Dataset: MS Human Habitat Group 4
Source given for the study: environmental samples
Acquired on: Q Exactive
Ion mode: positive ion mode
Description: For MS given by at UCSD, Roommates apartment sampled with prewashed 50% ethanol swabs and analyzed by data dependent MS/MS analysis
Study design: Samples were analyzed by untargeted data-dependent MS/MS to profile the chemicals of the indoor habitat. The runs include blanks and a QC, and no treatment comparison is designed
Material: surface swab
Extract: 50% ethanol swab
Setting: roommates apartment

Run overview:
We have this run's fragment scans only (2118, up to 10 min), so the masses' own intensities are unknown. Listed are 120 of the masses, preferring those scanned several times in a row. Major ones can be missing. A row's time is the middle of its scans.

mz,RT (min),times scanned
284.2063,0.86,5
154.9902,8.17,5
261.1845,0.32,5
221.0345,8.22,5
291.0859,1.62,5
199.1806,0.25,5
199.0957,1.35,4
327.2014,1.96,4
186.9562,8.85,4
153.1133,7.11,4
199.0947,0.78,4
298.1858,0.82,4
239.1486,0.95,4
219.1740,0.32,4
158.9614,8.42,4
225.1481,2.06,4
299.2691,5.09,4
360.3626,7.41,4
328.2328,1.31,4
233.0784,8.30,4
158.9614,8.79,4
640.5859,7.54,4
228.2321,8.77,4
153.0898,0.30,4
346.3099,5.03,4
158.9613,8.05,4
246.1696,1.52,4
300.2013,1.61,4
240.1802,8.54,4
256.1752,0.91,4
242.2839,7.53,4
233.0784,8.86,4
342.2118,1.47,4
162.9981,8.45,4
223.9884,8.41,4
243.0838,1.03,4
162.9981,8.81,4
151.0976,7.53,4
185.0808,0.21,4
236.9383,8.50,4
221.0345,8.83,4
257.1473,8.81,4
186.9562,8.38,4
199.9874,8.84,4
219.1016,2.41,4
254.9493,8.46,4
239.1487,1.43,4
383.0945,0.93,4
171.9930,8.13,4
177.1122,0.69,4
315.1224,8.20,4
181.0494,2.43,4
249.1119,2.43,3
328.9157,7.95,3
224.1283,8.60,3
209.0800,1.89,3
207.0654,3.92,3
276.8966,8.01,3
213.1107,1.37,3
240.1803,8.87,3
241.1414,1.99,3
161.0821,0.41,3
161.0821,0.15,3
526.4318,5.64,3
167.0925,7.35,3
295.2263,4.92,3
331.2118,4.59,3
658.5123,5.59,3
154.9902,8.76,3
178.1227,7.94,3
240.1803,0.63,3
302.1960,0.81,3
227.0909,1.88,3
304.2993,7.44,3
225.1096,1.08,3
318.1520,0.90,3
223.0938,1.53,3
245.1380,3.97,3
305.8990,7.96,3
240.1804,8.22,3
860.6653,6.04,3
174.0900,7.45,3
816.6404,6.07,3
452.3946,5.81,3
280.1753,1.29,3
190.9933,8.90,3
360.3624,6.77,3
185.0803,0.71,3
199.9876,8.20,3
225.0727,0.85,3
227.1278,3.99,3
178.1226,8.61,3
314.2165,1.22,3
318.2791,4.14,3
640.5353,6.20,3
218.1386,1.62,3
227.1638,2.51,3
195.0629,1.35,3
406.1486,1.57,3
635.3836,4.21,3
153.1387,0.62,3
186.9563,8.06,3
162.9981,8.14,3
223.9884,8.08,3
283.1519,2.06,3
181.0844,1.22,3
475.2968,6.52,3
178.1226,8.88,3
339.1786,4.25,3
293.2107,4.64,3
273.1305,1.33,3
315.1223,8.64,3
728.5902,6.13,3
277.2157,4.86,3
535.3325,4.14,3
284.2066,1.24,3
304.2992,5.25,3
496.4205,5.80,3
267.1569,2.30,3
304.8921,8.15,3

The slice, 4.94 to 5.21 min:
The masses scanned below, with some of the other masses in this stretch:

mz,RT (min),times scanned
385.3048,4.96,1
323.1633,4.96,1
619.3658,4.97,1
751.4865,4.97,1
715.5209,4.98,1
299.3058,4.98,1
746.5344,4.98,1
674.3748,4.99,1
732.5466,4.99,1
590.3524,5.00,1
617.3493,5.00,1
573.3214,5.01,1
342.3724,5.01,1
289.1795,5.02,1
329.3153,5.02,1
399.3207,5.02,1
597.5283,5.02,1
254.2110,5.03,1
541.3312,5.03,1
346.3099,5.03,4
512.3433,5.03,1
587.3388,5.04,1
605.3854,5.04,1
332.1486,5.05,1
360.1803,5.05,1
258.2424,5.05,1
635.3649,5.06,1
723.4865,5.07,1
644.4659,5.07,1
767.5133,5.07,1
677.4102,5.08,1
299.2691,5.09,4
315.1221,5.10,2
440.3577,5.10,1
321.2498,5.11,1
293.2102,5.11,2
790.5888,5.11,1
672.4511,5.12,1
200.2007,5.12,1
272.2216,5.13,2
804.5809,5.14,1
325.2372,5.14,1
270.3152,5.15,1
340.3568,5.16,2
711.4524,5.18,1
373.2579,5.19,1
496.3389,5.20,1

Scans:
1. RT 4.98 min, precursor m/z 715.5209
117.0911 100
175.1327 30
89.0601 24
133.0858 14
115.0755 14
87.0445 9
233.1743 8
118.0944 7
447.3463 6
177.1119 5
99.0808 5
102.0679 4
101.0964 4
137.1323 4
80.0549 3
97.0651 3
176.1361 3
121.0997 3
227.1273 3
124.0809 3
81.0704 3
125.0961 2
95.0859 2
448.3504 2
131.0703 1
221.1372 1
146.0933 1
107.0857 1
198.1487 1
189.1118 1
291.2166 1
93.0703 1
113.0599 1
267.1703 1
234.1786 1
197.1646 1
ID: [M+H]+ of C36H74O13; best candidate, uncertain: PPG (12), CC(O)COC(C)COC(C)COC(C)COC(C)COC(C)COC(C)COC(C)COC(C)COC(C)COC(C)COC(C)CO. A better scan would help confirm this. Confidence 0.60.
Ranked candidates for C36H74O13 [M+H]+:
  PPG (12), CC(O)COC(C)COC(C)COC(C)COC(C)COC(C)COC(C)COC(C)COC(C)COC(C)COC(C)COC(C)CO 0.60
  not listed 0.40
Peak assignments:
  87.0445: C4H7O2+
  89.0601: C4H9O2+
  99.0808: C6H11O+
  101.0964: C6H13O+
  115.0755: C6H11O2+
  117.0911: C6H13O2+
  175.1327: C9H19O3+
  177.1119: C8H17O4+
  233.1743: C12H25O4+

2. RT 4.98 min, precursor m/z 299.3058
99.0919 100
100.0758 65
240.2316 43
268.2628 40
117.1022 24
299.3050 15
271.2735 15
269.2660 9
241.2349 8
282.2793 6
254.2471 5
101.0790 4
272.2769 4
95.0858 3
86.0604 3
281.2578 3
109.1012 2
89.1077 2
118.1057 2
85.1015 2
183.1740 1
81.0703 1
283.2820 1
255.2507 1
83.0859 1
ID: Likely formula C18H38N2O ([M+H]+, ion C18H39N2O+). Confidence 0.97.
Ranked candidates for C18H38N2O [M+H]+:
  N-[3-(methylamino)propyl]tetradecanamide, CCCCCCCCCCCCCC(=O)NCCCNC 0.18
  not listed 0.82
Peak assignments:
  99.0919: C5H11N2+
  100.0758: C5H10NO+ (C13H29N lost)
  117.1022: C5H13N2O+ (C13H26 lost)
  240.2316: C15H30NO+ (C3H9N lost)
  254.2471: C16H32NO+ (C2H7N lost)
  268.2628: C17H34NO+ (CH5N lost)
  271.2735: C16H35N2O+ (C2H4 lost)
  282.2793: C18H36NO+ (NH3 lost)
  299.3050: C18H39N2O+ (precursor)

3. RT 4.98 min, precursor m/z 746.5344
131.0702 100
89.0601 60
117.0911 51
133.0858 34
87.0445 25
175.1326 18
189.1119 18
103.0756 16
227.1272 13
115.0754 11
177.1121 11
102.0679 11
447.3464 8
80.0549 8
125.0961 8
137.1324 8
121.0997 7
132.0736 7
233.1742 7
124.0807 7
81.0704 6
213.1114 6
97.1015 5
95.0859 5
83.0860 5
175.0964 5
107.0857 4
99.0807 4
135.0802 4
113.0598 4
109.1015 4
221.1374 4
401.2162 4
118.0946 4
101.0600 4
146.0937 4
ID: Ranked ion formulas (unconfirmed): C40H77NO9P+ 0.36. Fragments with one fitting formula: 137.1324 C10H17+, 117.0911 C6H13O2+, 115.0754 C6H11O2+, 103.0756 C5H11O2+, 97.1015 C7H13+, 95.0859 C7H11+, 89.0601 C4H9O2+, 87.0445 C4H7O2+, 83.0860 C6H11+, 81.0704 C6H9+. Commonly read as 89.0601 (polyethylene glycol unit), though other structures fit.

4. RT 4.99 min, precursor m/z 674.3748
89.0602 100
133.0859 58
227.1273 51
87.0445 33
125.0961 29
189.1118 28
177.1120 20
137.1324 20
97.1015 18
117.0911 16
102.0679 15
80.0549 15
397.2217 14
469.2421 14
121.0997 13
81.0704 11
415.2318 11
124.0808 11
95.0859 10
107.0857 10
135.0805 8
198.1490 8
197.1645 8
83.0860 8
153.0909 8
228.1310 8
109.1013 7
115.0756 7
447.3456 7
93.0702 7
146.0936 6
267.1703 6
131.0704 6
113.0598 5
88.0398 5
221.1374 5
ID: Ion formula probably C33H56NO13+. This ion alone may not settle the call. Confidence 0.65.
Peak assignments:
  81.0704: C6H9+
  83.0860: C6H11+
  87.0445: C4H7O2+
  88.0398: C3H6NO2+
  89.0602: C4H9O2+
  93.0702: C7H9+
  95.0859: C7H11+
  97.1015: C7H13+
  107.0857: C8H11+
  109.1013: C8H13+
  113.0598: C6H9O2+
  115.0756: C6H11O2+
  117.0911: C6H13O2+
  125.0961: C8H13O+
  131.0704: C6H11O3+
  135.0805: C9H11O+
  137.1324: C10H17+
  153.0909: C9H13O2+
  177.1120: C8H17O4+
  189.1118: C9H17O4+
  198.1490: C11H20NO2+
  227.1273: C12H19O4+
  397.2217: C21H33O7+
  415.2318: C21H35O8+
  447.3456: C28H47O4+
  469.2421: C24H37O9+

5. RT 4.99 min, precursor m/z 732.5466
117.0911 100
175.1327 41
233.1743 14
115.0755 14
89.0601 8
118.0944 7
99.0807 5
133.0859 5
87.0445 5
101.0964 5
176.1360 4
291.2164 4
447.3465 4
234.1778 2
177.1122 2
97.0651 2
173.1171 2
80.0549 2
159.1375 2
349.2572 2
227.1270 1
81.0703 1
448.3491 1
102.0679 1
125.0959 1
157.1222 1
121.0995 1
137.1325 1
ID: Elutes with scan 1, and together they fit one molecule, C36H74O13, as [M+H]+ there and [M+NH4]+ here. [M+NH4]+ of C36H74O13; best candidate, uncertain: PPG (12), CC(O)COC(C)COC(C)COC(C)COC(C)COC(C)COC(C)COC(C)COC(C)COC(C)COC(C)COC(C)CO. Confidence 0.69. Likely class: Organooxygen compounds.
Ranked candidates for C36H74O13 [M+NH4]+:
  PPG (12), CC(O)COC(C)COC(C)COC(C)COC(C)COC(C)COC(C)COC(C)COC(C)COC(C)COC(C)COC(C)CO 0.69
  OCCCOCCCOCCCOCCCOCCCOCCCOCCCOCCCOCCCOCCCOCCCOCCCO 0.05
  not listed 0.26
Peak assignments:
  87.0445: C4H7O2+
  89.0601: C4H9O2+
  99.0807: C6H11O+
  101.0964: C6H13O+
  115.0755: C6H11O2+
  117.0911: C6H13O2+
  175.1327: C9H19O3+
  233.1743: C12H25O4+

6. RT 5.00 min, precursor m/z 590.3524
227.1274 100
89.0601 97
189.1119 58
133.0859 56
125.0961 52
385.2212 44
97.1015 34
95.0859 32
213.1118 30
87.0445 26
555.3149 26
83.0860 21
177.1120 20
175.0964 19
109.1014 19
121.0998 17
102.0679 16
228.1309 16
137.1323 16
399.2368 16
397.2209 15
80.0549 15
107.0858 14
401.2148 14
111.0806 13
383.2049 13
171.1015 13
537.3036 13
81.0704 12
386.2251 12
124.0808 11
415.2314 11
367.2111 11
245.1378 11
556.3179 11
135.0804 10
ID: Ion formula probably C29H52NO11+.
Peak assignments:
  81.0704: C6H9+
  83.0860: C6H11+
  87.0445: C4H7O2+
  89.0601: C4H9O2+
  95.0859: C7H11+
  97.1015: C7H13+
  107.0858: C8H11+
  109.1014: C8H13+
  111.0806: C7H11O+
  125.0961: C8H13O+
  135.0804: C9H11O+
  137.1323: C10H17+
  171.1015: C9H15O3+
  175.0964: C8H15O4+
  177.1120: C8H17O4+
  189.1119: C9H17O4+
  213.1118: C11H17O4+
  227.1274: C12H19O4+
  245.1378: C12H21O5+
  367.2111: C20H31O6+
  385.2212: C20H33O7+
  397.2209: C21H33O7+ (C8H19NO4 lost)
  399.2368: C21H35O7+ (C8H17NO4 lost)
  415.2314: C21H35O8+ (C8H17NO3 lost)
  555.3149: C29H47O10+ (H2O + NH3 lost)

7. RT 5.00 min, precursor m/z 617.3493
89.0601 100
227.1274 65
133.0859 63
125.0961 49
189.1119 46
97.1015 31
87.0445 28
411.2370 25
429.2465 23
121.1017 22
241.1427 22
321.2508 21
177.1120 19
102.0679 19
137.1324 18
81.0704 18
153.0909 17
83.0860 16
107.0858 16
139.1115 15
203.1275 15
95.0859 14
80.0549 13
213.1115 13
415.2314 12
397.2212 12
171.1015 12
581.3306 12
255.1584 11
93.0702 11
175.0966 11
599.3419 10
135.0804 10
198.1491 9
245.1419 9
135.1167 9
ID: Ion formula probably C31H53O12+.
Peak assignments:
  81.0704: C6H9+
  83.0860: C6H11+
  87.0445: C4H7O2+
  89.0601: C4H9O2+
  93.0702: C7H9+
  95.0859: C7H11+
  97.1015: C7H13+
  107.0858: C8H11+
  121.1017: C9H13+
  125.0961: C8H13O+
  135.0804: C9H11O+
  135.1167: C10H15+
  137.1324: C10H17+
  139.1115: C9H15O+
  153.0909: C9H13O2+
  171.1015: C9H15O3+
  175.0966: C8H15O4+
  177.1120: C8H17O4+
  189.1119: C9H17O4+
  203.1275: C10H19O4+
  213.1115: C11H17O4+
  227.1274: C12H19O4+
  241.1427: C13H21O4+
  255.1584: C14H23O4+
  397.2212: C21H33O7+
  411.2370: C22H35O7+
  415.2314: C21H35O8+
  581.3306: C31H49O10+ (2 H2O lost)
  599.3419: C31H51O11+ (H2O lost)

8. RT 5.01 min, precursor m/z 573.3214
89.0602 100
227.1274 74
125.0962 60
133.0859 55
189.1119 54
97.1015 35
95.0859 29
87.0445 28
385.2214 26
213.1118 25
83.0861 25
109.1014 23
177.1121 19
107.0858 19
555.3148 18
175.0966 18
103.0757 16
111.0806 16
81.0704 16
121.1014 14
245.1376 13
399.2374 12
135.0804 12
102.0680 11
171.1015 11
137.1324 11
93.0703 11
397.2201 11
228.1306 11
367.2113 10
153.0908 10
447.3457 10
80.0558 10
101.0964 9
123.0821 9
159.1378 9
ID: Ranked ion formulas (unconfirmed): C27H50NaO11+ 0.09. Fragments with one fitting formula: 137.1324 C10H17+, 125.0962 C8H13O+, 121.1014 C9H13+, 111.0806 C7H11O+, 109.1014 C8H13+, 107.0858 C8H11+, 103.0757 C5H11O2+, 101.0964 C6H13O+, 97.1015 C7H13+, 95.0859 C7H11+, 93.0703 C7H9+, 89.0602 C4H9O2+, 87.0445 C4H7O2+, 83.0861 C6H11+, 81.0704 C6H9+. Commonly read as 89.0602 (polyethylene glycol unit), though other structures fit.

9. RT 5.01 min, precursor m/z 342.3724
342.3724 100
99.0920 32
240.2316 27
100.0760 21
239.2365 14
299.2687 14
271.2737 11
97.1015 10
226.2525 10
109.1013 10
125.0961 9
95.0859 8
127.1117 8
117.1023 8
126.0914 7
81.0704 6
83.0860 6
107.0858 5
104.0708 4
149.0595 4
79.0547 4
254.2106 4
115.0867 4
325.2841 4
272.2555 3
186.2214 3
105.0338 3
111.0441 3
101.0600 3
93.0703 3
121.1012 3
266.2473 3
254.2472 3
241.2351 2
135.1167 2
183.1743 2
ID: Ion formula probably C22H48NO+. The call may need more than this one scan.

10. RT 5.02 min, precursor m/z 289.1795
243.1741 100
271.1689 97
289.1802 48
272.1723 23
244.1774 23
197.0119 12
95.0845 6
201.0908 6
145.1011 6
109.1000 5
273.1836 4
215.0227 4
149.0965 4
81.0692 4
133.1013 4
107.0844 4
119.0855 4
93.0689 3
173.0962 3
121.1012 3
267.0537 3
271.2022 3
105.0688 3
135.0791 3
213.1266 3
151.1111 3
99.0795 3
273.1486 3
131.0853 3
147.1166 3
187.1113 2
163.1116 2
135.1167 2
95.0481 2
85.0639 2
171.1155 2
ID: Likely formula C18H24O3 ([M+H]+, ion C18H25O3+). Confidence 0.91.
Peak assignments:
  145.1011: C11H13+ (C7H12O3 lost)
  201.0908: C13H13O2+ (C5H12O lost)
  243.1741: C17H23O+ (CH2O2 lost)
  271.1689: C18H23O2+ (H2O lost)
  289.1802: C18H25O3+ (precursor)

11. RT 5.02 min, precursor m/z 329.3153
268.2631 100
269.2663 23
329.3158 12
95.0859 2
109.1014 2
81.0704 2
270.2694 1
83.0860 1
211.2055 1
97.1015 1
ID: Tentatively N,N-dimethyl-3-(tetradecanoylamino)propan-1-amine oxide, CCCCCCCCCCCCCC(=O)NCCC[N+](C)(C)[O-] or a related isomer (C19H40N2O2, [M+H]+). Confidence 0.62. Likely class: Fatty Acyls.
Peak assignments:
  268.2631: C17H34NO+ (C2H7NO lost)
  329.3158: C19H41N2O2+ (precursor)

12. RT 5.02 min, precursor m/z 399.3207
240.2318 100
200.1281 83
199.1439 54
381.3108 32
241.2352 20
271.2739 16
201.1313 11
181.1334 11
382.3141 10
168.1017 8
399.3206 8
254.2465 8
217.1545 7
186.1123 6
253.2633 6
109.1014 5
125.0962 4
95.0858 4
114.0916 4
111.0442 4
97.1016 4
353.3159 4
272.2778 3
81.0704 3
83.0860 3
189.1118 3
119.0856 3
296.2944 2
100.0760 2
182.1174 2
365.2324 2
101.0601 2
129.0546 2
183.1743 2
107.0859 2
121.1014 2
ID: Likely formula C22H42N2O4 ([M+H]+, ion C22H43N2O4+). Confidence 0.94.
Peak assignments:
  95.0858: C7H11+
  109.1014: C8H13+
  125.0962: C8H13O+
  168.1017: C9H14NO2+
  181.1334: C10H17N2O+
  186.1123: C9H16NO3+
  199.1439: C10H19N2O2+
  200.1281: C10H18NO3+ (C12H25NO lost)
  217.1545: C10H21N2O3+ (C12H22O lost)
  240.2318: C15H30NO+ (C7H13NO3 lost)
  253.2633: C16H33N2+ (C6H10O4 lost)
  271.2739: C16H35N2O+ (C6H8O3 lost)
  381.3108: C22H41N2O3+ (H2O lost)
  399.3206: C22H43N2O4+ (precursor)

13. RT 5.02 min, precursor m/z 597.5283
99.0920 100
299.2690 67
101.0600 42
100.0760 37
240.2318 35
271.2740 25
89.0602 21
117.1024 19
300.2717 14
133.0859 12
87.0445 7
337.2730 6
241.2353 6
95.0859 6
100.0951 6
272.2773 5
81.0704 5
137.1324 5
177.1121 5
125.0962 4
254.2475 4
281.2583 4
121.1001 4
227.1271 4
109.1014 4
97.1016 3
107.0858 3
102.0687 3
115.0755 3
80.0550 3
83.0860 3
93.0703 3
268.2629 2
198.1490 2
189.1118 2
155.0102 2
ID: Possibly a dimer of the ion at 299.2690. Fragments with one fitting formula: 117.1024 C5H13N2O+, 101.0600 C5H9O2+, 100.0760 C5H10NO+, 99.0920 C5H11N2+, 95.0859 C7H11+, 89.0602 C4H9O2+, 87.0445 C4H7O2+. Commonly read as 89.0602 (polyethylene glycol unit), though other structures fit.

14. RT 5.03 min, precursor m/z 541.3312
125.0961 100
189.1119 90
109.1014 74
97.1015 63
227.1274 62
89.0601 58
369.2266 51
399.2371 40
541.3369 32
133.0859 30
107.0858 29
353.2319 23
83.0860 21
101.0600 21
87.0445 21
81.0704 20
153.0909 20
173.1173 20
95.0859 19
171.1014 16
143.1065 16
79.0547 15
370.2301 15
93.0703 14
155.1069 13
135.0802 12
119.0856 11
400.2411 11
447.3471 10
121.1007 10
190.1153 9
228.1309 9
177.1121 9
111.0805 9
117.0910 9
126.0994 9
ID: Ranked ion formulas (unconfirmed): C28H49N2O6S+ 0.28. Fragments with one fitting formula: 155.1069 C9H15O2+, 121.1007 C9H13+, 119.0856 C9H11+, 111.0805 C7H11O+, 109.1014 C8H13+, 107.0858 C8H11+, 101.0600 C5H9O2+, 97.1015 C7H13+, 95.0859 C7H11+, 93.0703 C7H9+, 89.0601 C4H9O2+, 87.0445 C4H7O2+, 83.0860 C6H11+, 81.0704 C6H9+, 79.0547 C6H7+. Commonly read as 89.0601 (polyethylene glycol unit), though other structures fit.

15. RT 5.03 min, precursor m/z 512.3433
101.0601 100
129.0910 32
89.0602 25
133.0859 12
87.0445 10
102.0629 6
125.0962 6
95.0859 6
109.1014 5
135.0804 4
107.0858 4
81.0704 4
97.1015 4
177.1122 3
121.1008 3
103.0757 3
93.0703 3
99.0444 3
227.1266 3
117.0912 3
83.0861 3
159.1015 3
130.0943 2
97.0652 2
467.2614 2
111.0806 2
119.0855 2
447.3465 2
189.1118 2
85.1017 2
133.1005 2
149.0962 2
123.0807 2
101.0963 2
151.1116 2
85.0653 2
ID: Ranked ion formulas (unconfirmed): C24H50NO10+ 0.54. Top candidate: [M+NH4]+ of C24H46O10. Under C24H50NO10+: assigned ions: 135.0804 C9H11O+, 129.0910 C7H13O2+, 125.0962 C8H13O+, 109.1014 C8H13+, 107.0858 C8H11+, 101.0601 C5H9O2+, 95.0859 C7H11+, 89.0602 C4H9O2+, 87.0445 C4H7O2+, 81.0704 C6H9+.

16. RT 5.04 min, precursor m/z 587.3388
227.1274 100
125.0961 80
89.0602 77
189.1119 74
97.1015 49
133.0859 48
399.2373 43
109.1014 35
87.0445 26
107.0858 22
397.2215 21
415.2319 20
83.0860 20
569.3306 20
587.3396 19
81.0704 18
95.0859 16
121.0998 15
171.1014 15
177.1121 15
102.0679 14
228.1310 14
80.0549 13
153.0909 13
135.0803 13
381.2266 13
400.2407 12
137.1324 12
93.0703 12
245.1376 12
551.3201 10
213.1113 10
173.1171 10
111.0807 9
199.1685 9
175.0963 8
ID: Ion formula probably C30H51O11+.
Peak assignments:
  81.0704: C6H9+
  83.0860: C6H11+
  87.0445: C4H7O2+
  89.0602: C4H9O2+
  93.0703: C7H9+
  95.0859: C7H11+
  97.1015: C7H13+
  107.0858: C8H11+
  109.1014: C8H13+
  111.0807: C7H11O+
  125.0961: C8H13O+
  135.0803: C9H11O+
  137.1324: C10H17+
  153.0909: C9H13O2+
  171.1014: C9H15O3+
  173.1171: C9H17O3+
  175.0963: C8H15O4+
  177.1121: C8H17O4+
  189.1119: C9H17O4+
  227.1274: C12H19O4+
  245.1376: C12H21O5+
  381.2266: C21H33O6+
  397.2215: C21H33O7+ (C9H18O4 lost)
  399.2373: C21H35O7+ (C9H16O4 lost)
  415.2319: C21H35O8+ (C9H16O3 lost)
  551.3201: C30H47O9+ (2 H2O lost)
  569.3306: C30H49O10+ (H2O lost)
  587.3396: C30H51O11+ (precursor)

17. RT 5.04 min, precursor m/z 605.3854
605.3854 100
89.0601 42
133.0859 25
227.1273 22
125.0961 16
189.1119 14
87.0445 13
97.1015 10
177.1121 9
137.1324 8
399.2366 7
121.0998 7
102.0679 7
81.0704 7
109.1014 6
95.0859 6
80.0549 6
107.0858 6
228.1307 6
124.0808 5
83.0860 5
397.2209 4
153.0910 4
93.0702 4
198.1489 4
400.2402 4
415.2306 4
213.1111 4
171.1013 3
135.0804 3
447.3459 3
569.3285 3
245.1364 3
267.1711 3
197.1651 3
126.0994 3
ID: Fragments with one fitting formula: 137.1324 C10H17+, 109.1014 C8H13+, 107.0858 C8H11+, 97.1015 C7H13+, 95.0859 C7H11+, 93.0702 C7H9+, 89.0601 C4H9O2+, 87.0445 C4H7O2+, 83.0860 C6H11+, 81.0704 C6H9+. Commonly read as 89.0601 (polyethylene glycol unit), though other structures fit.

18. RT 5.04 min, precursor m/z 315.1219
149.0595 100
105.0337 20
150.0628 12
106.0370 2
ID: [M+H]+ of C18H18O5; probably Diethylene glycol dibenzoate, O=C(OCCOCCOC(=O)c1ccccc1)c1ccccc1 or a near isomer. Confidence 0.89.
Ranked candidates for C18H18O5 [M+H]+:
  Diethylene glycol dibenzoate, O=C(OCCOCCOC(=O)c1ccccc1)c1ccccc1 0.42
  not listed 0.58
Peak assignments:
  105.0337: C7H5O+
  149.0595: C9H9O2+ (C9H10O3 lost)

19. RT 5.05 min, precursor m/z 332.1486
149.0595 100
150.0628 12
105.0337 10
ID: Comes out with scan 18, and the two masses fit one molecule, C18H18O5, as [M+H]+ there and [M+NH4]+ here. C18H18O5, seen as [M+NH4]+; assigned to Diethylene glycol dibenzoate, O=C(OCCOCCOC(=O)c1ccccc1)c1ccccc1. Confidence 0.97.
Ranked candidates for C18H18O5 [M+NH4]+:
  Diethylene glycol dibenzoate, O=C(OCCOCCOC(=O)c1ccccc1)c1ccccc1 0.97
  not listed 0.03
Peak assignments:
  105.0337: C7H5O+ benzoyl
  149.0595: C9H9O2+ (C9H13NO3 lost)

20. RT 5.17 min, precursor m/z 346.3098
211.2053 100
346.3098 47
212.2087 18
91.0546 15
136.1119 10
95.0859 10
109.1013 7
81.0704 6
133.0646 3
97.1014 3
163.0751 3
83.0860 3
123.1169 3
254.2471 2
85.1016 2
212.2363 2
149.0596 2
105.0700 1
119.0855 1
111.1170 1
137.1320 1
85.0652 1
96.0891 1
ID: Likely formula C23H40NO ([M]+, ion C23H40NO+). Confidence 0.97. Likely class: Benzene and substituted derivatives.
Ranked candidates for C23H40NO [M]+:
  CCCCCCCCCCC(=O)CCC[N+](C)(C)Cc1ccccc1 (in silico) 0.17
  not listed 0.83
Peak assignments:
  81.0704: C6H9+
  91.0546: C7H7+
  95.0859: C7H11+
  109.1013: C8H13+
  136.1119: C9H14N+
  211.2053: C14H27O+ (C9H13N lost)
  346.3098: C23H40NO+ (precursor)

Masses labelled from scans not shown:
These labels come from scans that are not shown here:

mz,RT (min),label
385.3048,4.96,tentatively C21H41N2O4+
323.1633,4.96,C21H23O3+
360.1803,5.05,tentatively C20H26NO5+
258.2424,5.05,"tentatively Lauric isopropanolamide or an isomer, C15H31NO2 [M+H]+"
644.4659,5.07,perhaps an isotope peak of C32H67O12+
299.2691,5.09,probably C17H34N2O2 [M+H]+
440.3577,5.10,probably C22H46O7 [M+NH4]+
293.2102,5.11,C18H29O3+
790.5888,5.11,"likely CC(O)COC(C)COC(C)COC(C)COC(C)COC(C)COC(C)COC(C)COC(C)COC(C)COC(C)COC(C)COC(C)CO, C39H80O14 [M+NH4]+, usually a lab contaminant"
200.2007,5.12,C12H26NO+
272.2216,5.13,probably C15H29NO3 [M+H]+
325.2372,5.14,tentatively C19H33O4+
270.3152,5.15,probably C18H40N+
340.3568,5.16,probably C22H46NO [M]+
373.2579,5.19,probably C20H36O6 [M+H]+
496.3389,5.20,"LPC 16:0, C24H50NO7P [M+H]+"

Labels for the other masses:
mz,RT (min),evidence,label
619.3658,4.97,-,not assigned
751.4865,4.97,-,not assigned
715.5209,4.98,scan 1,"tentatively PPG (12), C36H74O13 [M+H]+, usually a lab contaminant"
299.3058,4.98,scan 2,probably C18H38N2O [M+H]+
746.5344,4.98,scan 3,not assigned
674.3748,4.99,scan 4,tentatively C33H56NO13+
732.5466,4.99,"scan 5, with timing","probably [M+NH4]+ of the molecule that gives 715.5209 (tentatively PPG (12)), usually a lab contaminant"
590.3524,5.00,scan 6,tentatively C29H52NO11+
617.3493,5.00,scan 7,tentatively C31H53O12+
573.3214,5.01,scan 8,not assigned
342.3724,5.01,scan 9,tentatively C22H48NO+
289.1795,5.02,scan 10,probably C18H24O3 [M+H]+
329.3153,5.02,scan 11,"tentatively N,N-dimethyl-3-(tetradecanoylamino)propan-1-amine oxide or an isomer, C19H40N2O2 [M+H]+, usually a lab contaminant"
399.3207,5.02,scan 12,probably C22H42N2O4 [M+H]+
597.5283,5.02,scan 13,not assigned
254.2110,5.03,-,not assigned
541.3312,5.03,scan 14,not assigned
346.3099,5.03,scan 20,probably C23H40NO [M]+
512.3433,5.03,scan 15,not assigned
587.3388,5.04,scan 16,tentatively C30H51O11+
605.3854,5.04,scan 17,not assigned
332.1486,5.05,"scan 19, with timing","probably [M+NH4]+ of the molecule that gives 315.1221 (likely Diethylene glycol dibenzoate or an isomer), usually a lab contaminant"
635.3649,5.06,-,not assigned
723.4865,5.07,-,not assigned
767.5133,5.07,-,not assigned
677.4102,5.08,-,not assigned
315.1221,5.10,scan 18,"likely Diethylene glycol dibenzoate or an isomer, C18H18O5 [M+H]+, usually a lab contaminant"
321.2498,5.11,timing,probably [M+Na]+ of the molecule that gives 299.2691 (C17H34N2O2)
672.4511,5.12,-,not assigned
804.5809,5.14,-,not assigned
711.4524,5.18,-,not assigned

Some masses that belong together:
- At 4.98 min, 2 masses probably come from one molecule, tentatively PPG (12) (C36H74O13), usually a lab contaminant: 715.5209 [M+H]+ and 732.5466 [M+NH4]+.
- At 5.09 min, 2 masses probably come from one molecule, C17H34N2O2: 299.2691 [M+H]+ and 321.2498 [M+Na]+.
- At 5.10 min, 2 masses probably come from one molecule, likely Diethylene glycol dibenzoate or an isomer (C18H18O5), usually a lab contaminant: 315.1221 [M+H]+ and 332.1486 [M+NH4]+.